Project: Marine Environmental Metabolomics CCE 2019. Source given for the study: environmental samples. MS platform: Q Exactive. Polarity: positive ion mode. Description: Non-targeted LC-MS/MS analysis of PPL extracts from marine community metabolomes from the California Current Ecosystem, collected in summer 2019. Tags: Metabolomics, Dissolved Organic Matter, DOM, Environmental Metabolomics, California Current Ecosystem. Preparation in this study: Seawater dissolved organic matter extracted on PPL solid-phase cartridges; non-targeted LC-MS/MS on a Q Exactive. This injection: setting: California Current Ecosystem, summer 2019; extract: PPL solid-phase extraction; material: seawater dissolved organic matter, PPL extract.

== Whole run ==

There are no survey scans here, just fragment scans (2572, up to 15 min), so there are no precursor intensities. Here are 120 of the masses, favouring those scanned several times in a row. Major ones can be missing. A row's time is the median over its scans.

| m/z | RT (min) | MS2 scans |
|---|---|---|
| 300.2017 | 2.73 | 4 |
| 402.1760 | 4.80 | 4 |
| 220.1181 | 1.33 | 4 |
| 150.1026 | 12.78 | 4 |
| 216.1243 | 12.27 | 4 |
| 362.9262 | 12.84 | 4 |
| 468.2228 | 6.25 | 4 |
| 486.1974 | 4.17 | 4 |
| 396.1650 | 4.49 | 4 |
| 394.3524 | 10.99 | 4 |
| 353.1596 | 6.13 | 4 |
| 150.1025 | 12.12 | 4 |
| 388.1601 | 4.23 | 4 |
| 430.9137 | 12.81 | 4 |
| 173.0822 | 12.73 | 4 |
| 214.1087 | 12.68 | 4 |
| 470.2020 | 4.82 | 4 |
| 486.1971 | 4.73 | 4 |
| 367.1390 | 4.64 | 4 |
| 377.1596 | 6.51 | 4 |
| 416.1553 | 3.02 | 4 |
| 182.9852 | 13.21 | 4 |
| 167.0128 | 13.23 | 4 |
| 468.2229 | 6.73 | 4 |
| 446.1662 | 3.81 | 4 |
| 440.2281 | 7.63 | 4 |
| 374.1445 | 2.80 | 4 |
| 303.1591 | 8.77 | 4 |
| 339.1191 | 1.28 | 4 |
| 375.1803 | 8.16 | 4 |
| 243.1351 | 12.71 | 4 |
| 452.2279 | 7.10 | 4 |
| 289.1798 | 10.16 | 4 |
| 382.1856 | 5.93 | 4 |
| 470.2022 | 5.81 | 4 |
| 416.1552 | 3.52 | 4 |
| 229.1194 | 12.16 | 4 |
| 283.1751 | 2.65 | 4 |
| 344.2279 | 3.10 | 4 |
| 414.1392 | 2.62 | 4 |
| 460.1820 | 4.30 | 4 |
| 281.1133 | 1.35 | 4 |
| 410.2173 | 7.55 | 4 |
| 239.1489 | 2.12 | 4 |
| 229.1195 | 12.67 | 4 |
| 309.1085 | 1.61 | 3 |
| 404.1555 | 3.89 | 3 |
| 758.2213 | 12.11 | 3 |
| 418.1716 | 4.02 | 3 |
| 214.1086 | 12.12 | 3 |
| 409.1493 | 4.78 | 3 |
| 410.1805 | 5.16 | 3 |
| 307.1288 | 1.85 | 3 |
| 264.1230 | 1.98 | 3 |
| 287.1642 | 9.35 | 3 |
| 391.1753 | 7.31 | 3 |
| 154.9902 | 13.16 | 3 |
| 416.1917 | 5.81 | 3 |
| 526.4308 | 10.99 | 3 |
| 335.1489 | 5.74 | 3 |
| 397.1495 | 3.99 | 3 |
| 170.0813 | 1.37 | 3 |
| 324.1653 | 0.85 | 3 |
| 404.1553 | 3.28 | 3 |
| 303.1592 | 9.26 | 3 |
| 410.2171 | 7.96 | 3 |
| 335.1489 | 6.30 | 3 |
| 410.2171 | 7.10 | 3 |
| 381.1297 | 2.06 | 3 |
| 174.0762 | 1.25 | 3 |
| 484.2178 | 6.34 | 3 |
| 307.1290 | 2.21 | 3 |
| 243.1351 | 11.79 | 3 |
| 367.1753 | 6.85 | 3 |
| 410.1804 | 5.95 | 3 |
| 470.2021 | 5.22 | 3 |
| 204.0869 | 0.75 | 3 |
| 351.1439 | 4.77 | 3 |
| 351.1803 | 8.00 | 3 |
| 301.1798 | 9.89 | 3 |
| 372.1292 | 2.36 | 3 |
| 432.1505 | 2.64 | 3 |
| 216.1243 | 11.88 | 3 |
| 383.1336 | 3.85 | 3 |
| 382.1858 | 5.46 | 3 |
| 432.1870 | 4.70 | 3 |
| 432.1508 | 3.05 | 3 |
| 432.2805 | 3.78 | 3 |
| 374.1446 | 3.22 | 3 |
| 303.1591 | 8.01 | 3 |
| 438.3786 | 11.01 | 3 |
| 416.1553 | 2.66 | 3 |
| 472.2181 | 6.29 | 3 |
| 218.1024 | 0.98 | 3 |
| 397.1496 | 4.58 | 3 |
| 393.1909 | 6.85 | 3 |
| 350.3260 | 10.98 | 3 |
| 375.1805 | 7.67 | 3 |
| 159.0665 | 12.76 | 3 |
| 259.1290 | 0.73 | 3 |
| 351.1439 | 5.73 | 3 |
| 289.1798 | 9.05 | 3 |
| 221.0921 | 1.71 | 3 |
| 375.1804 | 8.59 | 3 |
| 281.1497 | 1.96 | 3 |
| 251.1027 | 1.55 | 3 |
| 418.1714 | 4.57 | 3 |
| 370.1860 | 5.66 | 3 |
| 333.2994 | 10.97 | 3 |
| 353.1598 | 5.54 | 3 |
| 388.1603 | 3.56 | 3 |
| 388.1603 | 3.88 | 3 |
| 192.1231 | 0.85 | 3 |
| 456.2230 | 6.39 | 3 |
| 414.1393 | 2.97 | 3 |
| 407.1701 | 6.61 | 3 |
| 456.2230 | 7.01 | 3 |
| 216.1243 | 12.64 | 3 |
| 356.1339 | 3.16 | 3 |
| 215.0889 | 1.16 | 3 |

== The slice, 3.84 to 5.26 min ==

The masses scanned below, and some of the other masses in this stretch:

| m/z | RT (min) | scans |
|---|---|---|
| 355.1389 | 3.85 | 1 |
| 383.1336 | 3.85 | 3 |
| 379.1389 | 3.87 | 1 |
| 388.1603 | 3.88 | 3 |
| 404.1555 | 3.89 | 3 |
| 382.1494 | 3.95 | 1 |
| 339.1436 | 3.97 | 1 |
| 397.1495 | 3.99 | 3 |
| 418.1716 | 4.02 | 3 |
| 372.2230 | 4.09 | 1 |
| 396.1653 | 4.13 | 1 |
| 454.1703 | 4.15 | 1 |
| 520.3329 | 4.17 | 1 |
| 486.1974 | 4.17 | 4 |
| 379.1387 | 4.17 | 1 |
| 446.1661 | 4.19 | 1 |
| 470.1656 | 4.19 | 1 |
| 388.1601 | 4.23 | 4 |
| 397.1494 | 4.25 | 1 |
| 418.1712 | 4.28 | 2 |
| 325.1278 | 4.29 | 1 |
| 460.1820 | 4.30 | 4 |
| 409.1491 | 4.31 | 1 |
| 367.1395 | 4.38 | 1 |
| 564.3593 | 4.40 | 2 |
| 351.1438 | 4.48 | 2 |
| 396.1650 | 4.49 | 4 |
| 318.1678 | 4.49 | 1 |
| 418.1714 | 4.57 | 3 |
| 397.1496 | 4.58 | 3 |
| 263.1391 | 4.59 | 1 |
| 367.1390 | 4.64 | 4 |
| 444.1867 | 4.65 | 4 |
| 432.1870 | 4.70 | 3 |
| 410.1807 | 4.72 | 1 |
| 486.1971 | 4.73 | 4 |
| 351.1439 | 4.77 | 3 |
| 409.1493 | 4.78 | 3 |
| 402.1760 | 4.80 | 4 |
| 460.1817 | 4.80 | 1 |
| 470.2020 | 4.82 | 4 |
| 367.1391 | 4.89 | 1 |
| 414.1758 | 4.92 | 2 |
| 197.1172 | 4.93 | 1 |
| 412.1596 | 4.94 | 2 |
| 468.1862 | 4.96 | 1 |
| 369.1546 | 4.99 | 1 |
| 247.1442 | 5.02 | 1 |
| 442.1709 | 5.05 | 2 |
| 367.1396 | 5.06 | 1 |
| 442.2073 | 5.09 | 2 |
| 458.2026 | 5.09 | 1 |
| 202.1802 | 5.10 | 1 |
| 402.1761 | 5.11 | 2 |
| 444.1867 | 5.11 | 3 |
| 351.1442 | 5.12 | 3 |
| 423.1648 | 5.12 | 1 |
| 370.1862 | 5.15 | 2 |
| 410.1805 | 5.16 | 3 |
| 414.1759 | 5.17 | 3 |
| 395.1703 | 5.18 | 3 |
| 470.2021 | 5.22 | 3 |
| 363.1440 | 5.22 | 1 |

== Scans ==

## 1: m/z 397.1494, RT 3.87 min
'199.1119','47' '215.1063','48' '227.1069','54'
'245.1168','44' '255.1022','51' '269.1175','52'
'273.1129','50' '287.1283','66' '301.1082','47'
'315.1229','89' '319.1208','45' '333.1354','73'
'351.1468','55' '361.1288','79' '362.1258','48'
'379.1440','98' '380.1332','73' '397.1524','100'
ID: Likely formula C19H24O9 ([M+H]+, ion C19H25O9+). Confidence 0.96.
Peak formulas, by exact mass: 397.1524: precursor; 361.1288: C19H21O7+; 333.1354: C18H21O6+; 315.1229: C18H19O5+; 301.1082: C17H17O5+; 287.1283: C17H19O4+; 273.1129: C16H17O4+; 269.1175: C17H17O3+; 255.1022: C16H15O3+; 227.1069: C15H15O2+; 199.1119: C14H15O+

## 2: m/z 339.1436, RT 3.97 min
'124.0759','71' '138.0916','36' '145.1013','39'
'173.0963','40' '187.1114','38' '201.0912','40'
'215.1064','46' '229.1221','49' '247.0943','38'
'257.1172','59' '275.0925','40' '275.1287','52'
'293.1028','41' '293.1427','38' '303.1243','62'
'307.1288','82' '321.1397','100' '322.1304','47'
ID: Precursor loses 2 H2O to 303.1243, C2H6O to 293.1028, CH2O2 + H2O to 275.1287. Fragments with one fitting formula: 138.0916 C8H12NO+, 124.0759 C7H10NO+.

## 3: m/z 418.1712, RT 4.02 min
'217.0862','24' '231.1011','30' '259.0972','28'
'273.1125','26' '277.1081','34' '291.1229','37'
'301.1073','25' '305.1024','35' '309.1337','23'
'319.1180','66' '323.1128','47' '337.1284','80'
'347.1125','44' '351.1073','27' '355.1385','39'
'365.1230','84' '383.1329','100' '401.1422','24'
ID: Likely formula C18H24O10 ([M+NH4]+, ion C18H28NO10+). Confidence 0.95.
Peak formulas, by exact mass: 347.1125: C18H19O7+; 337.1284: C17H21O7+; 323.1128: C16H19O7+; 319.1180: C17H19O6+; 309.1337: C16H21O6+; 305.1024: C16H17O6+; 301.1073: C17H17O5+; 291.1229: C16H19O5+; 277.1081: C15H17O5+; 273.1125: C16H17O4+; 259.0972: C15H15O4+; 217.0862: C13H13O3+

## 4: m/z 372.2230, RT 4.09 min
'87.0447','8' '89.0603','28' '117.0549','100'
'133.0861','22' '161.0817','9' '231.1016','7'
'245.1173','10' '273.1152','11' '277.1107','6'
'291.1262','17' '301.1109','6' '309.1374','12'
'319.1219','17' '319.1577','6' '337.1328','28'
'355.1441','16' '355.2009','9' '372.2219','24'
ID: [M+NH4]+ of C15H30O9; a weak lead is COC(=O)COCCOCCOCCOCCOCCOCCO or something close to it. Confidence 0.51. Class: Carboxylic acids and derivatives.
Peak formulas, by exact mass: 372.2219: precursor; 161.0817: C7H13O4+; 133.0861: C6H13O3+; 117.0549: C5H9O3+; 89.0603: C4H9O2+; 87.0447: C4H7O2+
Candidates for C15H30O9 [M+NH4]+, with the chance of each: COC(=O)COCCOCCOCCOCCOCCOCCO 0.17; O=C(O)CCOCCOCCOCCOCCOCCOCCO 0.04; none of these 0.79

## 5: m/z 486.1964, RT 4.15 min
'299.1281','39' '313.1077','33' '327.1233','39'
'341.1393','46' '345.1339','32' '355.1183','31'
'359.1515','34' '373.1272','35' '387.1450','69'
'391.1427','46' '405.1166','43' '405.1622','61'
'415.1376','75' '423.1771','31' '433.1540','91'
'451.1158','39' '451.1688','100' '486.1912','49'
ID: Likely formula C22H28O11 ([M+NH4]+, ion C22H32NO11+).

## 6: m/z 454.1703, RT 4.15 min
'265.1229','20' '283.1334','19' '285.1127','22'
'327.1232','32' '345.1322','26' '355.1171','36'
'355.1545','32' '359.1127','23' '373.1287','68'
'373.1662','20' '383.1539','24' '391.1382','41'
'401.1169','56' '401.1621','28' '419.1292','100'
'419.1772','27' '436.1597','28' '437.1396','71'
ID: Tentative composition C21H28NO10+. This scan alone may not settle the call.

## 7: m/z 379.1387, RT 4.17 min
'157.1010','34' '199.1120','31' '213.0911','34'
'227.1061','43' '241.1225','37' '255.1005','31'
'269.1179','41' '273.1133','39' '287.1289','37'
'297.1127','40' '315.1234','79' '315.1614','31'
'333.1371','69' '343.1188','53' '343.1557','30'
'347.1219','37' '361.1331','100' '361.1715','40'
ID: Precursor loses 2 H2O to 343.1188, CH2O2 + H2O to 315.1234.

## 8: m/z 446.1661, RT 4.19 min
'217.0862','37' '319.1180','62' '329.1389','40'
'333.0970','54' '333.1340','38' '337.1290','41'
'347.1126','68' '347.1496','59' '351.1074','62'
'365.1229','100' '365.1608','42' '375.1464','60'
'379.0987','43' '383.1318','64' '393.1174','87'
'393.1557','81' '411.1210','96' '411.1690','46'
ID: Tentative composition C19H28NO11+.

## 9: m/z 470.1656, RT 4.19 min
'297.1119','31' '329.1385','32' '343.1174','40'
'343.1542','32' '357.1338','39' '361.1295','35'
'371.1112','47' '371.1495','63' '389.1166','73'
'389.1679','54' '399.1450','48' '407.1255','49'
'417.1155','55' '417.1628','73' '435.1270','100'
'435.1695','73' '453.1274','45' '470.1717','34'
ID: Tentative composition C21H28NO11+.

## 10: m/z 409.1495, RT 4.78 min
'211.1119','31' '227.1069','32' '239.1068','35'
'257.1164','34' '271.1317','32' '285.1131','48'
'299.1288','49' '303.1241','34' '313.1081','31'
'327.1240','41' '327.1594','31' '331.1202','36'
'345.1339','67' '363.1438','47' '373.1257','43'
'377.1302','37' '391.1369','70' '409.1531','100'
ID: Ion formula C20H25O9+; adduct and structure open. Confidence 0.99.
Peak formulas, by exact mass: 409.1531: precursor; 363.1438: C19H23O7+; 345.1339: C19H21O6+; 327.1240: C19H19O5+; 313.1081: C18H17O5+; 303.1241: C17H19O5+; 299.1288: C18H19O4+; 285.1131: C17H17O4+; 239.1068: C16H15O2+; 227.1069: C15H15O2+; 211.1119: C15H15O+

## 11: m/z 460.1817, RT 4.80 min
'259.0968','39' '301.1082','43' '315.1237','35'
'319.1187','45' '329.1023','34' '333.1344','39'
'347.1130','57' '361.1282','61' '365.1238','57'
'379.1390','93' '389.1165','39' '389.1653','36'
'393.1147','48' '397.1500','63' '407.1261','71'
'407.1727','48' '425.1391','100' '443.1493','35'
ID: Likely formula C20H26O11 ([M+NH4]+, ion C20H30NO11+). Confidence 0.96.
Peak formulas, by exact mass: 397.1500: C19H25O9+; 379.1390: C19H23O8+; 365.1238: C18H21O8+; 361.1282: C19H21O7+; 347.1130: C18H19O7+; 333.1344: C18H21O6+; 329.1023: C18H17O6+; 319.1187: C17H19O6+; 315.1237: C18H19O5+; 301.1082: C17H17O5+

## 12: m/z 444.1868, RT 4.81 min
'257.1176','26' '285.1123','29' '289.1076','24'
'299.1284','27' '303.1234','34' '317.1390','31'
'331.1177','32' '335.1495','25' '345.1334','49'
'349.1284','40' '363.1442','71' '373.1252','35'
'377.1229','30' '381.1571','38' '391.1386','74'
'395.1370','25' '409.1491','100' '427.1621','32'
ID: Likely formula C20H26O10 ([M+NH4]+, ion C20H30NO10+). Confidence 0.99.
Peak formulas, by exact mass: 427.1621: C20H27O10+; 381.1571: C19H25O8+; 363.1442: C19H23O7+; 349.1284: C18H21O7+; 345.1334: C19H21O6+; 335.1495: C18H23O6+; 331.1177: C18H19O6+; 317.1390: C18H21O5+; 303.1234: C17H19O5+; 299.1284: C18H19O4+; 285.1123: C17H17O4+

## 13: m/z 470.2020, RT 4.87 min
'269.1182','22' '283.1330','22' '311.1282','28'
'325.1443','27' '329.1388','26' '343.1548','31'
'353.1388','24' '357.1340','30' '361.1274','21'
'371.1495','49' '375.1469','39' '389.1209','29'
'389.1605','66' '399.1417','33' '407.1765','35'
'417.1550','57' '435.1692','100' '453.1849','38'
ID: Likely formula C22H28O10 ([M+NH4]+, ion C22H32NO10+).

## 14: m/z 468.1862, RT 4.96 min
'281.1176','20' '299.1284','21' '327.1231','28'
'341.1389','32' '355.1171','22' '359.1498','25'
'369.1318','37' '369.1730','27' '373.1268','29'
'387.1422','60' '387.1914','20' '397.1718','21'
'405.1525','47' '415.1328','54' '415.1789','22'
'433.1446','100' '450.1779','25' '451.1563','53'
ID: Tentative composition C22H30NO10+.

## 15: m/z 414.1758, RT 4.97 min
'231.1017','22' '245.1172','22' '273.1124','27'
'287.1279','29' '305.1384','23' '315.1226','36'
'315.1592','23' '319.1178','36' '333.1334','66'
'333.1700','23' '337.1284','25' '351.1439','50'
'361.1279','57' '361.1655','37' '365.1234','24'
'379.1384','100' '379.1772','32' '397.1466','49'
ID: Likely formula C19H24O9 ([M+NH4]+, ion C19H28NO9+). Confidence 0.98.
Peak formulas, by exact mass: 365.1234: C18H21O8+; 351.1439: C18H23O7+; 337.1284: C17H21O7+; 333.1334: C18H21O6+; 319.1178: C17H19O6+; 305.1384: C17H21O5+; 287.1279: C17H19O4+; 273.1124: C16H17O4+; 245.1172: C15H17O3+; 231.1017: C14H15O3+

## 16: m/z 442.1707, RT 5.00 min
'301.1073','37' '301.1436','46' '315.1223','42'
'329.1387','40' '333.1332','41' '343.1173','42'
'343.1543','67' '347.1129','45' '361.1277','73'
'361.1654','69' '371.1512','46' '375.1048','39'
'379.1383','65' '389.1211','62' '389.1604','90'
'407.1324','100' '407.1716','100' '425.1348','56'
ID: Likely formula C20H24O10 ([M+NH4]+, ion C20H28NO10+).

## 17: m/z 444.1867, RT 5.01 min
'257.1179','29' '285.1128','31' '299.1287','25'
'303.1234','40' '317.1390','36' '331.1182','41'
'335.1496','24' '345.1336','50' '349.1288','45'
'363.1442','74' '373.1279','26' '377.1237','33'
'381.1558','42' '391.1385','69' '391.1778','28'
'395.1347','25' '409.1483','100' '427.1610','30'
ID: Likely formula C20H26O10 ([M+NH4]+, ion C20H30NO10+). Confidence 0.99.
Peak formulas, by exact mass: 427.1610: C20H27O10+; 395.1347: C19H23O9+; 381.1558: C19H25O8+; 377.1237: C19H21O8+; 363.1442: C19H23O7+; 349.1288: C18H21O7+; 345.1336: C19H21O6+; 335.1496: C18H23O6+; 331.1182: C18H19O6+; 317.1390: C18H21O5+; 303.1234: C17H19O5+; 299.1287: C18H19O4+; 285.1128: C17H17O4+

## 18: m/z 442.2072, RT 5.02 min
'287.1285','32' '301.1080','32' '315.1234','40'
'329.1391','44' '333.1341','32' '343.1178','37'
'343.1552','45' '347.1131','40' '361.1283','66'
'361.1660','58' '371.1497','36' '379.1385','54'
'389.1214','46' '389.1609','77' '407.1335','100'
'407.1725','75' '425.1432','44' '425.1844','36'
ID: Likely formula C21H28O9 ([M+NH4]+, ion C21H32NO9+). Confidence 0.92.
Peak formulas, by exact mass: 407.1725: C21H27O8+; 389.1609: C21H25O7+; 371.1497: C21H23O6+; 361.1660: C20H25O6+; 361.1283: C19H21O7+; 347.1131: C18H19O7+; 343.1552: C20H23O5+; 343.1178: C19H19O6+; 333.1341: C18H21O6+; 329.1391: C19H21O5+; 315.1234: C18H19O5+

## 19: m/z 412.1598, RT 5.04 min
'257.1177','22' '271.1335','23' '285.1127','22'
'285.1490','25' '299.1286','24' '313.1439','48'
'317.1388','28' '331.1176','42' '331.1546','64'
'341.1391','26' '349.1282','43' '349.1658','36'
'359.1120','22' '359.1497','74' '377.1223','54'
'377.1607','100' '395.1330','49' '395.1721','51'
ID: Likely formula C19H22O9 ([M+NH4]+, ion C19H26NO9+). Confidence 0.89.
Peak formulas, by exact mass: 349.1282: C18H21O7+; 331.1176: C18H19O6+; 317.1388: C18H21O5+; 299.1286: C18H19O4+; 285.1490: C18H21O3+; 285.1127: C17H17O4+; 271.1335: C17H19O3+; 257.1177: C16H17O3+

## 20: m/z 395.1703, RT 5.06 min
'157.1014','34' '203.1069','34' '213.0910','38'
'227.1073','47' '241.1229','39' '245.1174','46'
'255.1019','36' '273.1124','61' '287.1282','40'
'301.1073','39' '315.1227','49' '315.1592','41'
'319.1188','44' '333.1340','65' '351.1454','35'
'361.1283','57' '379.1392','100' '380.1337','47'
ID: Likely formula C20H26O8 ([M+H]+, ion C20H27O8+). Confidence 0.83.
Peak formulas, by exact mass: 379.1392: C19H23O8+; 361.1283: C19H21O7+; 351.1454: C18H23O7+; 333.1340: C18H21O6+; 319.1188: C17H19O6+; 315.1592: C19H23O4+; 315.1227: C18H19O5+; 301.1073: C17H17O5+; 287.1282: C17H19O4+; 273.1124: C16H17O4+; 245.1174: C15H17O3+; 241.1229: C16H17O2+; 227.1073: C15H15O2+; 213.0910: C14H13O2+; 203.1069: C13H15O2+

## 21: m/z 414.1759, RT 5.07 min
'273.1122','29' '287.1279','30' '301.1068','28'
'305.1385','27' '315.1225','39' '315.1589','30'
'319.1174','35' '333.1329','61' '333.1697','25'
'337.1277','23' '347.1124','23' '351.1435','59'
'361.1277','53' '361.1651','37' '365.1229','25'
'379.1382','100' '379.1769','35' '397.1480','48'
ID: Likely formula C19H24O9 ([M+NH4]+, ion C19H28NO9+).

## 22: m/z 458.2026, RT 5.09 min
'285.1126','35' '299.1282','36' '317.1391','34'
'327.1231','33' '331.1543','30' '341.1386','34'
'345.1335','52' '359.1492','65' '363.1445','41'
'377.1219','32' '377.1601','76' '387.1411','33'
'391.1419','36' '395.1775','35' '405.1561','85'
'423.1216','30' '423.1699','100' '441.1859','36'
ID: Likely formula C21H28O10 ([M+NH4]+, ion C21H32NO10+). Confidence 0.99.
Peak formulas, by exact mass: 405.1561: C21H25O8+; 377.1601: C20H25O7+; 363.1445: C19H23O7+; 359.1492: C20H23O6+; 345.1335: C19H21O6+; 341.1386: C20H21O5+; 331.1543: C19H23O5+; 327.1231: C19H19O5+; 317.1391: C18H21O5+; 299.1282: C18H19O4+

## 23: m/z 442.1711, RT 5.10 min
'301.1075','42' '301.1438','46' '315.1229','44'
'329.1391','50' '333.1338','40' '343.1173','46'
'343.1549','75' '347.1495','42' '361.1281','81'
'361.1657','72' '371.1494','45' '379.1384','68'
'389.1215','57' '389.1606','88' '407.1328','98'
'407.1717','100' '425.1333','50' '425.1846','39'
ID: Likely formula C20H24O10 ([M+NH4]+, ion C20H28NO10+).

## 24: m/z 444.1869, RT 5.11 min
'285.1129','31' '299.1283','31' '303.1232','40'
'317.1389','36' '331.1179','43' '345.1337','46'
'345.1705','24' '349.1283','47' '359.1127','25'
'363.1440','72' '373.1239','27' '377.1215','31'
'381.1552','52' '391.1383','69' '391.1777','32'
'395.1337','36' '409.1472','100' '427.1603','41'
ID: Likely formula C20H26O10 ([M+NH4]+, ion C20H30NO10+). Confidence 0.99.
Peak formulas, by exact mass: 427.1603: C20H27O10+; 395.1337: C19H23O9+; 381.1552: C19H25O8+; 363.1440: C19H23O7+; 359.1127: C19H19O7+; 349.1283: C18H21O7+; 345.1337: C19H21O6+; 331.1179: C18H19O6+; 317.1389: C18H21O5+; 303.1232: C17H19O5+; 299.1283: C18H19O4+; 285.1129: C17H17O4+

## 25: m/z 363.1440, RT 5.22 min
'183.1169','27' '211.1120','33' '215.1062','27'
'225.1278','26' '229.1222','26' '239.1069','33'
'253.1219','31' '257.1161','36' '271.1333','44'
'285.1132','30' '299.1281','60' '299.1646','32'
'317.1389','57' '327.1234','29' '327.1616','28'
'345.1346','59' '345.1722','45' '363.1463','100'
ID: Likely formula C19H22O7 ([M+H]+, ion C19H23O7+). Confidence 0.89.
Peak formulas, by exact mass: 363.1463: precursor; 345.1346: C19H21O6+; 327.1234: C19H19O5+; 317.1389: C18H21O5+; 299.1281: C18H19O4+; 285.1132: C17H17O4+; 271.1333: C17H19O3+; 239.1069: C16H15O2+; 229.1222: C15H17O2+; 225.1278: C16H17O+; 211.1120: C15H15O+; 183.1169: C14H15+

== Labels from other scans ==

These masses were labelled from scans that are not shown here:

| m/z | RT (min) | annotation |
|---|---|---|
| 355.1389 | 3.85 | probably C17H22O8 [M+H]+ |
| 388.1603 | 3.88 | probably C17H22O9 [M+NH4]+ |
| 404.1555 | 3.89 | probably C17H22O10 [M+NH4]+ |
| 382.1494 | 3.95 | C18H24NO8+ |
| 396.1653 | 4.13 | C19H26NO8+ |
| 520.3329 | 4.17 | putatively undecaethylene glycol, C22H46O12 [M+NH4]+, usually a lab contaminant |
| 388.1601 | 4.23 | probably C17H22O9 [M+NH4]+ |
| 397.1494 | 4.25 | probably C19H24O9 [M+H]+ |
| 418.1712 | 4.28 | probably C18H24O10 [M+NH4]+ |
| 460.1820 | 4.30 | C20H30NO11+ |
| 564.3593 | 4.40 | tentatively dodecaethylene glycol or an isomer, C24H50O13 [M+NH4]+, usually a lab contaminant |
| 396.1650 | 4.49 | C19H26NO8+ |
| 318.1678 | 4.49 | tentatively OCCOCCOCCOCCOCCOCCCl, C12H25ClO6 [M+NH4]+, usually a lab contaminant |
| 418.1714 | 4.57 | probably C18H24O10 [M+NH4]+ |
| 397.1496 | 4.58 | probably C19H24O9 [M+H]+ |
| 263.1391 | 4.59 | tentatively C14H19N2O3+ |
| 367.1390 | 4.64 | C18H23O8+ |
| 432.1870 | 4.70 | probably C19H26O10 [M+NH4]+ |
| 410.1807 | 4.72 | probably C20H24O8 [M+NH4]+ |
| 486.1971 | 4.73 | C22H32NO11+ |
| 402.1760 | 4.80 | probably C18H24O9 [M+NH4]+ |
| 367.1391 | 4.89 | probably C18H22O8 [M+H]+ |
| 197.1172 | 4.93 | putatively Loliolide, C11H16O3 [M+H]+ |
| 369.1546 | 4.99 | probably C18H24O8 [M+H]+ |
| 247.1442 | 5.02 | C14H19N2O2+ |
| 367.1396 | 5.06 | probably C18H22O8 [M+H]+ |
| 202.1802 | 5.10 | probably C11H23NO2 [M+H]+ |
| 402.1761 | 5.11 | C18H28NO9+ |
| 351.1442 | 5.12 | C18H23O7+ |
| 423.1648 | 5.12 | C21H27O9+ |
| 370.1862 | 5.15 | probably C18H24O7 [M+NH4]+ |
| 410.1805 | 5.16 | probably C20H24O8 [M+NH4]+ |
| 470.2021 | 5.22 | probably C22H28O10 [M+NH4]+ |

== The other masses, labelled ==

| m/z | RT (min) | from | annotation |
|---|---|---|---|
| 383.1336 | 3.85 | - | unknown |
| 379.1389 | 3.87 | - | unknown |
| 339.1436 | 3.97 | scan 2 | unknown |
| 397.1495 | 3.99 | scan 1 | probably C19H24O9 [M+H]+ |
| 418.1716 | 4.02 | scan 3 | probably C18H24O10 [M+NH4]+ |
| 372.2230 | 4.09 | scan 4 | tentatively COC(=O)COCCOCCOCCOCCOCCOCCO or an isomer, C15H30O9 [M+NH4]+, usually a lab contaminant |
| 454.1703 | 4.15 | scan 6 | tentatively C21H28NO10+ |
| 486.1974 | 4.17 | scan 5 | probably C22H28O11 [M+NH4]+ |
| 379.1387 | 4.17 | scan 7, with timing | probably [M+H-H2O]+ of the molecule that gives 397.1494 (C19H24O9) |
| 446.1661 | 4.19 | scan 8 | tentatively C19H28NO11+ |
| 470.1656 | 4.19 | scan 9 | tentatively C21H28NO11+ |
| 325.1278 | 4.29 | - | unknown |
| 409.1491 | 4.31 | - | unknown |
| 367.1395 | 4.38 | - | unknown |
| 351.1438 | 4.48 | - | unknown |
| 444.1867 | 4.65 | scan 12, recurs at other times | probably C20H26O10 [M+NH4]+ (perhaps background, or a peak's tail) |
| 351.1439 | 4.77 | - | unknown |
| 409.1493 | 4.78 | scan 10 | C20H25O9+ |
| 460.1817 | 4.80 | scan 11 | probably C20H26O11 [M+NH4]+ |
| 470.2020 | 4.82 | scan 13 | probably C22H28O10 [M+NH4]+ |
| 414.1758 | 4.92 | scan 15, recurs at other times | probably C19H24O9 [M+NH4]+ (perhaps background, or a peak's tail) |
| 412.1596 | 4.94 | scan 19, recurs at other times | probably C19H22O9 [M+NH4]+ (perhaps background, or a peak's tail) |
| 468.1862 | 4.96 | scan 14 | tentatively C22H30NO10+ |
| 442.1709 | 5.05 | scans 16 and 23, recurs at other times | probably C20H24O10 [M+NH4]+ (perhaps background, or a peak's tail) |
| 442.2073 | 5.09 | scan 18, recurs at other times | probably C21H28O9 [M+NH4]+ (perhaps background, or a peak's tail) |
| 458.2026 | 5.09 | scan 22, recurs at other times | probably C21H28O10 [M+NH4]+ (perhaps background, or a peak's tail) |
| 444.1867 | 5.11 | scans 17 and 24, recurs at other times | probably C20H26O10 [M+NH4]+ (perhaps background, or a peak's tail) |
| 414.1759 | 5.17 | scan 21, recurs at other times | probably C19H24O9 [M+NH4]+ (perhaps background, or a peak's tail) |
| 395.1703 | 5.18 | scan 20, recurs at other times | probably C20H26O8 [M+H]+ (perhaps background, or a peak's tail) |
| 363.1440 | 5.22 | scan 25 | probably C19H22O7 [M+H]+ |

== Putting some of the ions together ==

- At 4.25 min, 2 masses probably come from one molecule, C19H24O9: 397.1494 [M+H]+ and 379.1387 [M+H-H2O]+.